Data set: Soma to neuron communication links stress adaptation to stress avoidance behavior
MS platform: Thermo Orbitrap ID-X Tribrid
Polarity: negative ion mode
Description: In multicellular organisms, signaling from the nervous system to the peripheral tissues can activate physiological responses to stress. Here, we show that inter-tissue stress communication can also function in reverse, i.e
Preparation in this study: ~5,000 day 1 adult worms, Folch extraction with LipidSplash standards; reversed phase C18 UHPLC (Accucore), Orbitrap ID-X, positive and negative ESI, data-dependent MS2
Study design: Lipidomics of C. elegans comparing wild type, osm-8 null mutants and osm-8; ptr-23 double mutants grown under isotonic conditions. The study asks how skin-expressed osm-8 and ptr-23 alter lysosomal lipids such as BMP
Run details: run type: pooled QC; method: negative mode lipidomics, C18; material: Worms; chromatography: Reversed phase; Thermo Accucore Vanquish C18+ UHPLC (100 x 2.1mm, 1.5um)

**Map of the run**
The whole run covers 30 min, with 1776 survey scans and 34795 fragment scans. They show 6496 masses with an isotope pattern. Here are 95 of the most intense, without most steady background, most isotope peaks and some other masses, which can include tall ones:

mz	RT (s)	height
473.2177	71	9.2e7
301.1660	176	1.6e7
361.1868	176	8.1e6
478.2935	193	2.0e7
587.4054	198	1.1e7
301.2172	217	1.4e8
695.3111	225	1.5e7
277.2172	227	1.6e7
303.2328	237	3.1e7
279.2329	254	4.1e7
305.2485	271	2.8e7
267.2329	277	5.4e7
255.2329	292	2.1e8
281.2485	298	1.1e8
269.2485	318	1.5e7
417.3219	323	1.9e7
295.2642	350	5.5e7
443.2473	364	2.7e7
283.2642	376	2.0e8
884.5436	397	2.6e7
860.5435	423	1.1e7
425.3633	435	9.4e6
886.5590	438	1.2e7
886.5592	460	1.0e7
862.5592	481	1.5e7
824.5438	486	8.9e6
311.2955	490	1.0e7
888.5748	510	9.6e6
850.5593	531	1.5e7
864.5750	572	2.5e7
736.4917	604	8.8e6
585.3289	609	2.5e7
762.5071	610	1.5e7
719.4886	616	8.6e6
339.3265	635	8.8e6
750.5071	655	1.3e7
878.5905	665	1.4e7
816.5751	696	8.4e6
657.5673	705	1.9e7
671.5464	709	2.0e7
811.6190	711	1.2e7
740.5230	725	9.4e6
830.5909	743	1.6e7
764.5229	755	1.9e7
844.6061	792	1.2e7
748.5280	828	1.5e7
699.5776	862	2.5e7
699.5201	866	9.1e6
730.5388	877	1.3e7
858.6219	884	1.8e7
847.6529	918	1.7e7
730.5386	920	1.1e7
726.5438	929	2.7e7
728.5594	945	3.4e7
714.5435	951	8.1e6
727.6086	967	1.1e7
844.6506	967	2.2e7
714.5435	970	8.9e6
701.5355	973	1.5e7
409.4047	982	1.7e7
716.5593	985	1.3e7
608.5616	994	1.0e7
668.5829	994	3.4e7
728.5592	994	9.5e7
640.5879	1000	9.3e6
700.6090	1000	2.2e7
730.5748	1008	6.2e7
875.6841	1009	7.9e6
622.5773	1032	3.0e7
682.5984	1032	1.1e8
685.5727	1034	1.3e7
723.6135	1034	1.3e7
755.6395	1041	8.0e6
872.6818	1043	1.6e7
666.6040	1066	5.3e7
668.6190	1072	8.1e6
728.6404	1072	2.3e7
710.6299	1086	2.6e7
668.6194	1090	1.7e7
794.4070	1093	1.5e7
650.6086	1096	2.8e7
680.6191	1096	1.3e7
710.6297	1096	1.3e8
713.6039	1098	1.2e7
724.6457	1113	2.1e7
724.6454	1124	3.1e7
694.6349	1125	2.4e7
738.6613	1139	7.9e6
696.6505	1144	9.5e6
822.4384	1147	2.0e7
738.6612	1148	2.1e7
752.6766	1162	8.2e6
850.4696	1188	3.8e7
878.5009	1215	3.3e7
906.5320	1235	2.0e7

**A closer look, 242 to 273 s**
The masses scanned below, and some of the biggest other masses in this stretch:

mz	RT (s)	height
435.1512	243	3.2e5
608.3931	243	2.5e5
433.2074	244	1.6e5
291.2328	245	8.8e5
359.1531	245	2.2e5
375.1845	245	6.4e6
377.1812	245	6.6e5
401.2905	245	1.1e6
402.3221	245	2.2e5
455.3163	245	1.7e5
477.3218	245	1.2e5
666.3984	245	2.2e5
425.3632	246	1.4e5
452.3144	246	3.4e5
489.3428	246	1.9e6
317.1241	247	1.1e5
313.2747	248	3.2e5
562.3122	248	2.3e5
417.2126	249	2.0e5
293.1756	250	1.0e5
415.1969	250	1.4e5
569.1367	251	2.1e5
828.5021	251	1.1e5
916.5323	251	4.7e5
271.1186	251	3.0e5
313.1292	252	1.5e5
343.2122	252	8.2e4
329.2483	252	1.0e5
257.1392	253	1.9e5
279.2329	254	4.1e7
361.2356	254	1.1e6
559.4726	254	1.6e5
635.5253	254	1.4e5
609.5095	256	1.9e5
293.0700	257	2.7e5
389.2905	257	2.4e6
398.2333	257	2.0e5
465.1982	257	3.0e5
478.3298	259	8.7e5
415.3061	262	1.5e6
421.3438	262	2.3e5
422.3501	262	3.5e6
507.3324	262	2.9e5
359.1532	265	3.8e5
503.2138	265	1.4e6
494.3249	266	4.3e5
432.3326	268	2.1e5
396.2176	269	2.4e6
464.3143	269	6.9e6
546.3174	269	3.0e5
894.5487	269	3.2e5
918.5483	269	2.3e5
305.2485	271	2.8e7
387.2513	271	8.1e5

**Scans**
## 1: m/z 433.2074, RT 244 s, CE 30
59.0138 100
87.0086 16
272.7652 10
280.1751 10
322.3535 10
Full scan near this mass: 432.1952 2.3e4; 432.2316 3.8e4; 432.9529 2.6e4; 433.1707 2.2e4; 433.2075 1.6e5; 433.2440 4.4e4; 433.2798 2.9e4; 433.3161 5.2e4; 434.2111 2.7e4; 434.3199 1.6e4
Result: Ion formula C20H33O10-; adduct and structure open. Confidence 0.91.
Peak formulas, by exact mass: m/z 59.0138 C2H3O2- | m/z 87.0086 C3H3O3-

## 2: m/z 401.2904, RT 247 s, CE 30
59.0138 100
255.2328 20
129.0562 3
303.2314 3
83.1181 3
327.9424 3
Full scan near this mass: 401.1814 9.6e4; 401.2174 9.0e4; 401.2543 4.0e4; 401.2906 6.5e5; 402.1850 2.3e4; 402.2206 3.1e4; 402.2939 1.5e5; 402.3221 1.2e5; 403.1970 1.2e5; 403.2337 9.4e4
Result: Ion formula C22H41O6-; adduct and structure open. Confidence 0.99.
Peak formulas, by exact mass: m/z 59.0138 C2H3O2- | m/z 255.2328 C16H31O2-

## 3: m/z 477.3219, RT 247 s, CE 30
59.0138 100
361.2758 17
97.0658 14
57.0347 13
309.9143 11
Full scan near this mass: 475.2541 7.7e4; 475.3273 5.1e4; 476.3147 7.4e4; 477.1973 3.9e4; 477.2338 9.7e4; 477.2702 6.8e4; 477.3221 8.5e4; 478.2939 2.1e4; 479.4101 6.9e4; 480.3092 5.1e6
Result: Ion formula C28H45O6-; adduct and structure open. Confidence 0.93.
Peak formulas, by exact mass: m/z 57.0347 C3H5O- | m/z 59.0138 C2H3O2- | m/z 97.0658 C6H9O- | m/z 361.2758 C23H37O3-

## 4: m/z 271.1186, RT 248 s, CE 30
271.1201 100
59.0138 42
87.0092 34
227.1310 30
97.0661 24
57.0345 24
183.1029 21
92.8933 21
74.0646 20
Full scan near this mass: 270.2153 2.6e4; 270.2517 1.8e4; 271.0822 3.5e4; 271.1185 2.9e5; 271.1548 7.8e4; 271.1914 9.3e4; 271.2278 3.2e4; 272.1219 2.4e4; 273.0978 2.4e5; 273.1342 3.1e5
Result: Ion formula C13H19O6-; adduct and structure open. Confidence 0.99.
Peak formulas, by exact mass: m/z 57.0345 C3H5O- | m/z 59.0138 C2H3O2- | m/z 87.0092 C3H3O3- | m/z 97.0661 C6H9O- | m/z 183.1029 C10H15O3- (C3H4O3 lost) | m/z 271.1201 C13H19O6- precursor

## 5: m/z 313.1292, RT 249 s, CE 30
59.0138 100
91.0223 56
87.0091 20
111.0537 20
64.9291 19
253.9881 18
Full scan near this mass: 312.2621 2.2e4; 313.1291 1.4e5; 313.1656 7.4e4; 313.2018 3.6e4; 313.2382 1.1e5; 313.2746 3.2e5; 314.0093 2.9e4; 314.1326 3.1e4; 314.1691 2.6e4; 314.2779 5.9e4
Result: Ion formula C15H21O7-; adduct and structure open. Another ion of the same compound would help confirm this. Confidence 0.93.
Peak formulas, by exact mass: m/z 59.0138 C2H3O2- | m/z 87.0091 C3H3O3-

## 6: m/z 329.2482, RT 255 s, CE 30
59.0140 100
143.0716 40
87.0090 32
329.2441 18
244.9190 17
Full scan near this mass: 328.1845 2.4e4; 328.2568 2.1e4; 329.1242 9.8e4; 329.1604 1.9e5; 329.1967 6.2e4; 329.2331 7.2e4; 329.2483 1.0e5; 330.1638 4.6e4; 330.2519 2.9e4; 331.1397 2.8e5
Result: Tentative composition C22H33O2-. Confidence 0.64. The spectrum may be mixed.
Peak formulas, by exact mass: m/z 59.0140 C2H3O2-

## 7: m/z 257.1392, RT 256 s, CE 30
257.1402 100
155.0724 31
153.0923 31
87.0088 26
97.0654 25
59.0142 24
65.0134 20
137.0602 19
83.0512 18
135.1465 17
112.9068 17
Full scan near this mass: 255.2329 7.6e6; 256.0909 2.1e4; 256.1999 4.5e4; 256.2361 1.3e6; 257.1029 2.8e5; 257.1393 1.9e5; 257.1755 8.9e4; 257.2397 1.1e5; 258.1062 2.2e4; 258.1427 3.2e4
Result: Ion formula C13H21O5-; adduct and structure open. Confidence 0.95. The spectrum may be mixed.
Peak formulas, by exact mass: m/z 59.0142 C2H3O2- | m/z 83.0512 C5H7O- | m/z 87.0088 C3H3O3- | m/z 97.0654 C6H9O- | m/z 137.0602 C8H9O2- | m/z 153.0923 C9H13O2- | m/z 257.1402 C13H21O5- precursor

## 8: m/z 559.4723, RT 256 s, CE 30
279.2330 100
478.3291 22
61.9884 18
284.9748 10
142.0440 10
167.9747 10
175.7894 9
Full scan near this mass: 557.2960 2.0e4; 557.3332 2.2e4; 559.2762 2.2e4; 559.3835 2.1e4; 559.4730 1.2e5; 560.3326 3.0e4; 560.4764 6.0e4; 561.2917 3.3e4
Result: Ion formula C36H63O4-; adduct and structure open. Confidence 0.95. Likely class: Fatty Acyls.
Peak formulas, by exact mass: m/z 279.2330 C18H31O2-

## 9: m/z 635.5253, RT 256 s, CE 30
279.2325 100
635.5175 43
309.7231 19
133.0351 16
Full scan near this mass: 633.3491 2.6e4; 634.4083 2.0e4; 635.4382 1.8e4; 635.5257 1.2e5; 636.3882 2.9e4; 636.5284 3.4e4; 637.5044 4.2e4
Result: Tentative composition C39H71O6-. Confidence 0.74.
Peak formulas, by exact mass: m/z 279.2325 C18H31O2-

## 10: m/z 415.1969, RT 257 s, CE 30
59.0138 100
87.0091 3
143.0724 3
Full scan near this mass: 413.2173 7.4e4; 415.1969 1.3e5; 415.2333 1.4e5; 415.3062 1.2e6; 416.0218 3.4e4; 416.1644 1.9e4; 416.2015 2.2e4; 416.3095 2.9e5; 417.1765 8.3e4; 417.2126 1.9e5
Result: Tentative composition C20H31O9-. Confidence 0.71. The spectrum may be mixed.
Peak formulas, by exact mass: m/z 59.0138 C2H3O2-

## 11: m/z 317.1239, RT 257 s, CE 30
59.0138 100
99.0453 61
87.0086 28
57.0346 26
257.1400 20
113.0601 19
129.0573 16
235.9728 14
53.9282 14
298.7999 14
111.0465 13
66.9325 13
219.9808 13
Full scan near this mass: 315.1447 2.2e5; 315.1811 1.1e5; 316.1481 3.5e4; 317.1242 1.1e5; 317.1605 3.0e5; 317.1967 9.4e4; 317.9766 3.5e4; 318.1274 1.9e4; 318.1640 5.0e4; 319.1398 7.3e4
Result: Ion formula C14H21O8-; adduct and structure open. This scan alone may not settle the call. Confidence 0.93. The spectrum may be mixed.
Peak formulas, by exact mass: m/z 57.0346 C3H5O- | m/z 59.0138 C2H3O2- | m/z 87.0086 C3H3O3- | m/z 99.0453 C5H7O2- | m/z 113.0601 C6H9O2-

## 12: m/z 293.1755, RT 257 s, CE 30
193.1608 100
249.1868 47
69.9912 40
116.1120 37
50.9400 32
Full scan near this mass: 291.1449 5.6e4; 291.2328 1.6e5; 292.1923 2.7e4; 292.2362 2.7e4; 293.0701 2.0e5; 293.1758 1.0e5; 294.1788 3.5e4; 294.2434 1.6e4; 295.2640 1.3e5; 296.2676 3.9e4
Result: Likely formula C17H26O4 ([M-H]-, ion C17H25O4-). Confidence 0.73. The spectrum may be mixed.
Peak formulas, by exact mass: m/z 193.1608 C13H21O- | m/z 249.1868 C16H25O2- (CO2 lost)

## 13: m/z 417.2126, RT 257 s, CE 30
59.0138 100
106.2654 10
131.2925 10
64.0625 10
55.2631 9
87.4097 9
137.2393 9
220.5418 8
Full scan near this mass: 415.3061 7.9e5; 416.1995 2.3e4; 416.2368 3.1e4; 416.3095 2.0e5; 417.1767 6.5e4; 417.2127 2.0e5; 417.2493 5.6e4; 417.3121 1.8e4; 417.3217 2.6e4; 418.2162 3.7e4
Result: Ion formula C20H33O9-; adduct and structure open. This scan alone may not settle the call. Confidence 0.95.
Peak formulas, by exact mass: m/z 59.0138 C2H3O2-

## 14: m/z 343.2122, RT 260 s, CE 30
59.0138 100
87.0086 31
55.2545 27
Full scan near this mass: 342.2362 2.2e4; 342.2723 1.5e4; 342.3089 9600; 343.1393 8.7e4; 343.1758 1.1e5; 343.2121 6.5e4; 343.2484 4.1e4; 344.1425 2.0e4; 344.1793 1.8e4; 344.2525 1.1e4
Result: Ion formula C18H31O6-; adduct and structure open. Confidence 0.98. The spectrum may be mixed.
Peak formulas, by exact mass: m/z 59.0138 C2H3O2- | m/z 87.0086 C3H3O3-

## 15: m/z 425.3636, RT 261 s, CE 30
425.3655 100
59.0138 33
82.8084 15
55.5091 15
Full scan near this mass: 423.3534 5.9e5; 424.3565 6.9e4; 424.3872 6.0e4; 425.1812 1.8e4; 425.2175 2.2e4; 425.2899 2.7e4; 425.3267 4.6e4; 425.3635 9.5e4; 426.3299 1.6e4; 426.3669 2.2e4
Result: Ion formula C26H49O4-; adduct and structure open. This scan alone may not settle the call. Confidence 0.96. The spectrum may be mixed.
Peak formulas, by exact mass: m/z 59.0138 C2H3O2- | m/z 425.3655 C26H49O4- precursor

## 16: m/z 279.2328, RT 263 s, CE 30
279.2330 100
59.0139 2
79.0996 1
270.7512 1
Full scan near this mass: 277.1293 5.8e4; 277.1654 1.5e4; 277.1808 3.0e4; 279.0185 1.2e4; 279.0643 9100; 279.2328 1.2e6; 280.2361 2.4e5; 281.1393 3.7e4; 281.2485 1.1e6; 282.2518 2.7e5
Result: Tentative composition C18H31O2-. This scan alone may not settle the call.

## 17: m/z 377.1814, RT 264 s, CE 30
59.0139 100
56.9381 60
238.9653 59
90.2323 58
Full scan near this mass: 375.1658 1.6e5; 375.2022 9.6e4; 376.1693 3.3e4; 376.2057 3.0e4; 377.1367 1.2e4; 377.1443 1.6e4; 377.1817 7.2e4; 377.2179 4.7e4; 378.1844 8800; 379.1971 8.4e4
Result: Tentative composition C17H29O9-. Some main peaks are unassigned, so the spectrum may be mixed. The spectrum may be mixed.

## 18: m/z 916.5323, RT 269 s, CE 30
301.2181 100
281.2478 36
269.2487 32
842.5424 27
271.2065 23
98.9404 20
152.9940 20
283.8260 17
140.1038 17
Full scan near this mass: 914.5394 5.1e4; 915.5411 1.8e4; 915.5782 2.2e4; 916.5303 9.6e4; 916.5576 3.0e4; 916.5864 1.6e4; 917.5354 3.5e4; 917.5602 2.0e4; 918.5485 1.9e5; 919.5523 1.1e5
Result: Ion formula C48H80NNaO12P-; adduct and structure open. Another ion of the same compound would help confirm this. Confidence 0.94.
Peak formulas, by exact mass: m/z 152.9940 CH7NaO5P- | m/z 269.2487 C17H33O2- | m/z 271.2065 C19H27O- | m/z 281.2478 C18H33O2- | m/z 301.2181 C20H29O2-

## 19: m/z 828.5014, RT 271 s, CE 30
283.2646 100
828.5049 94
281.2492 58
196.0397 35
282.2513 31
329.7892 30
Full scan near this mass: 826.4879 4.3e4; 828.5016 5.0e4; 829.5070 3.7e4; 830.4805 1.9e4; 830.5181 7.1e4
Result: [M-H]- of C43H76NO12P; probably CCC=CCC(C=CC1C2CC(OO2)C1CC=CCCCC(=O)OC(COC(=O)CCCCCCCCCCCCCCCCC)COP(=O)(O)OCCN)OO or a near isomer. This scan alone may not settle the call. Confidence 0.77.
Peak formulas, by exact mass: m/z 281.2492 C18H33O2- | m/z 283.2646 C18H35O2- | m/z 828.5049 C43H75NO12P- precursor

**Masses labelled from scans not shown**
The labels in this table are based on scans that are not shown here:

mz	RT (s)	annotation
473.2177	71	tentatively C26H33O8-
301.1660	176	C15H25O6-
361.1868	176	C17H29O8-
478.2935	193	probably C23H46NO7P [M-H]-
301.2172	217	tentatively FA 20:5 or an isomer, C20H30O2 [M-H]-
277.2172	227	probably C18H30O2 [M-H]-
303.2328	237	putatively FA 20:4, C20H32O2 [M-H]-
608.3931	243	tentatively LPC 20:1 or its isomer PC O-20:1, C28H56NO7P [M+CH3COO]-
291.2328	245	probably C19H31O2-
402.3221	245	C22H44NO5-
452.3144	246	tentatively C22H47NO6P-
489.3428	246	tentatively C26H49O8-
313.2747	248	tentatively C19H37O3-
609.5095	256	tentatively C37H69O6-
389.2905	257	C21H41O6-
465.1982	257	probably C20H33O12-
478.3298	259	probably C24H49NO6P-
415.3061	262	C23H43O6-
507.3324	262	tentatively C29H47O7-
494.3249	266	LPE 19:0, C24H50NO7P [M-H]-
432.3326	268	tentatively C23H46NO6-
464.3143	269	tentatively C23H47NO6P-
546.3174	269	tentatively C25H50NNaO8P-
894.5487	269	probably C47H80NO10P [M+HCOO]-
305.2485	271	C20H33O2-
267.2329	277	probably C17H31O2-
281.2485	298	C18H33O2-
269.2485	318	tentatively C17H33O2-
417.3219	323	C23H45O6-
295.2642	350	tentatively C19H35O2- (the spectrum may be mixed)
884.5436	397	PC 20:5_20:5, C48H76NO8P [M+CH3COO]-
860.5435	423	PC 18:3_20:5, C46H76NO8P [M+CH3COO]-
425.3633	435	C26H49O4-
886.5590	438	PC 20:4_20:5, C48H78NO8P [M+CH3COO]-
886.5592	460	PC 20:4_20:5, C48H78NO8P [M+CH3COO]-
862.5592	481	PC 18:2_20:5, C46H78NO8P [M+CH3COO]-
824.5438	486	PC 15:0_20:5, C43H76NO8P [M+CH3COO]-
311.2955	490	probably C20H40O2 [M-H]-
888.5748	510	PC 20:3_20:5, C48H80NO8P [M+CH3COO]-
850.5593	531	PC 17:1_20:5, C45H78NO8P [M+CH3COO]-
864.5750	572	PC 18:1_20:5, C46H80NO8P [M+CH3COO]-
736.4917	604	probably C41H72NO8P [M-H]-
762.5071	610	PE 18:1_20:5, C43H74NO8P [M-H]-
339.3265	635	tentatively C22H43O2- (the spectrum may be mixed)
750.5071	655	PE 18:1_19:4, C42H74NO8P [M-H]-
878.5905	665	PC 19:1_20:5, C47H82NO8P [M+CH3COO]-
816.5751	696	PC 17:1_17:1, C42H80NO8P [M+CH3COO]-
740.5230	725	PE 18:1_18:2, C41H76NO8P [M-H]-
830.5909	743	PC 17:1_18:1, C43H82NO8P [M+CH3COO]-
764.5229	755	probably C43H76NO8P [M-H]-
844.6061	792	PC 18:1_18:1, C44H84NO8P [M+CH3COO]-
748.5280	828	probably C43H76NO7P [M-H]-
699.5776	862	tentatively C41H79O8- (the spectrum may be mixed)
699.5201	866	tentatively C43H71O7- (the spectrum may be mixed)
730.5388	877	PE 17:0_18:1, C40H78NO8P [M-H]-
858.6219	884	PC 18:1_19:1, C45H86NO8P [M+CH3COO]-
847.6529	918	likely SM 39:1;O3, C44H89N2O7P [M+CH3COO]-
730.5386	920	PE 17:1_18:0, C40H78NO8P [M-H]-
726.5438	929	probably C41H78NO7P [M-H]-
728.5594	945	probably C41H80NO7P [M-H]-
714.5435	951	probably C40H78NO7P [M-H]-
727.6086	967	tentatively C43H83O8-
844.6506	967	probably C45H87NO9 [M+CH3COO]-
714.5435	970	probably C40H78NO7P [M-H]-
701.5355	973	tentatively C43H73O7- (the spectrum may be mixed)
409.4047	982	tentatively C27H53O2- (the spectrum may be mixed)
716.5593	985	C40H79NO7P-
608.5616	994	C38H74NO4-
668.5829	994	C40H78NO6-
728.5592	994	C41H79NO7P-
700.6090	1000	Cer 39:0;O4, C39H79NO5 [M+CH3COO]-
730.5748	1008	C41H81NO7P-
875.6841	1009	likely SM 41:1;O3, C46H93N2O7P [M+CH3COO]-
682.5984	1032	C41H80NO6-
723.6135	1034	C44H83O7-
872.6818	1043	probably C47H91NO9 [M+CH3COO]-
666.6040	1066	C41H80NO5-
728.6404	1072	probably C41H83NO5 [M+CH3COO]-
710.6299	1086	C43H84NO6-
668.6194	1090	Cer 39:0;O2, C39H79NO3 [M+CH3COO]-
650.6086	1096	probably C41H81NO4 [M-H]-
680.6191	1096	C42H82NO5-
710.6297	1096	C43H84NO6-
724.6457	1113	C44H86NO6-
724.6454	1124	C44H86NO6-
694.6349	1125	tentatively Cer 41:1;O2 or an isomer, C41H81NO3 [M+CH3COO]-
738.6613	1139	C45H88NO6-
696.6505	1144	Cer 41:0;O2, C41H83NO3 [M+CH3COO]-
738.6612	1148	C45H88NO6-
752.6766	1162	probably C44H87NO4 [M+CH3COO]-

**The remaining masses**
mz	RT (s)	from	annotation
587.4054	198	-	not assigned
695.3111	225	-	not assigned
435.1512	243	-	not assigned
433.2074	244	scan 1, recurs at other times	C20H33O10- (perhaps background, or a peak's tail)
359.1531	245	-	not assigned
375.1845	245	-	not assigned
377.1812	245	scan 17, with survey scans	probably an isotope peak of 375.1845, and not the ion that its scan alone suggests
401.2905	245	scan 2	C22H41O6-
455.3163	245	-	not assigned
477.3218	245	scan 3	C28H45O6-
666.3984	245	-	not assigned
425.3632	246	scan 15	probably C26H49O4- (the spectrum may be mixed)
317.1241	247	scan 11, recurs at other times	probably C14H21O8- (the spectrum may be mixed) (perhaps background, or a peak's tail)
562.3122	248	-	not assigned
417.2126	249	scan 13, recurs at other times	probably C20H33O9- (perhaps background, or a peak's tail)
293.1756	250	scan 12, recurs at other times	probably C17H26O4 [M-H]- (the spectrum may be mixed) (perhaps background, or a peak's tail)
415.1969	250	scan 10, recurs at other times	tentatively C20H31O9- (the spectrum may be mixed) (perhaps background, or a peak's tail)
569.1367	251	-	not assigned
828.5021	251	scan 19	likely CCC=CCC(C=CC1C2CC(OO2)C1CC=CCCCC(=O)OC(COC(=O)CCCCCCCCCCCCCCCCC)COP(=O)(O)OCCN)OO or an isomer, C43H76NO12P [M-H]-
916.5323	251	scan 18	probably C48H80NNaO12P-
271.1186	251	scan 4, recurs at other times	C13H19O6- (perhaps background, or a peak's tail)
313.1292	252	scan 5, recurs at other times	probably C15H21O7- (perhaps background, or a peak's tail)
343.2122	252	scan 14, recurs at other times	C18H31O6- (the spectrum may be mixed) (perhaps background, or a peak's tail)
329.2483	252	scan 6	tentatively C22H33O2- (the spectrum may be mixed)
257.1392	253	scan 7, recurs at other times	C13H21O5- (the spectrum may be mixed) (perhaps background, or a peak's tail)
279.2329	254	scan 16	tentatively C18H31O2-, which with 361.2356 and 559.4726 fits [M-H]- of C18H32O2
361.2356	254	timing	probably [M-H+CH3COONa]- of the molecule that gives 279.2329 (tentatively C18H32O2)
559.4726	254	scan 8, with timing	probably [2M-H]- of the molecule that gives 279.2329 (tentatively C18H32O2)
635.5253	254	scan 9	tentatively C39H71O6-
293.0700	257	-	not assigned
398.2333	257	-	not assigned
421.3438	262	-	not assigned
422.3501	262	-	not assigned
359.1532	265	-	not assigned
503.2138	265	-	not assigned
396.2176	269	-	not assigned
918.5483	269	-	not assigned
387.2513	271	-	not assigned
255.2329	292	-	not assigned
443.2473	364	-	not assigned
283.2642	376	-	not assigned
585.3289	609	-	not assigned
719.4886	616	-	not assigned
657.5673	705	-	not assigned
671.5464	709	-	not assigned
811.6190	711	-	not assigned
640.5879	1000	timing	probably [M-H]- of the molecule that gives 700.6090 (Cer 39:0;O4)
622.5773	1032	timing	probably [M-H]- of the molecule that gives 682.5984 (C39H77NO4)
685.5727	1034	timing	probably [M+NO3]- of the molecule that gives 682.5984 (C39H77NO4)
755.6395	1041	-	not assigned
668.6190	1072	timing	probably [M-H]- of the molecule that gives 728.6404 (C41H83NO5)
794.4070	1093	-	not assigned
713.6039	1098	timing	probably [M+NO3]- of the molecule that gives 650.6086 (C41H81NO4)
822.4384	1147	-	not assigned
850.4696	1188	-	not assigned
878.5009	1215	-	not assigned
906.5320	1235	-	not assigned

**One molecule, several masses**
- At 254 s, 3 masses probably come from one molecule, C18H32O2: 279.2329 [M-H]-, 361.2356 [M-H+CH3COONa]- and 559.4726 [2M-H]-.
- At 1000 s, 2 masses probably come from one molecule, Cer 39:0;O4 (C39H79NO5): 700.6090 [M+CH3COO]- and 640.5879 [M-H]-.
- At 1032 s, 3 masses probably come from one molecule, C39H77NO4: 682.5984 [M+CH3COO]-, 622.5773 [M-H]- and 685.5727 [M+NO3]-.
- At 1072 s, 2 masses probably come from one molecule, C41H83NO5: 728.6404 [M+CH3COO]- and 668.6190 [M-H]-.
- At 1096 s, 2 masses probably come from one molecule, C41H81NO4: 650.6086 [M-H]- and 713.6039 [M+NO3]-.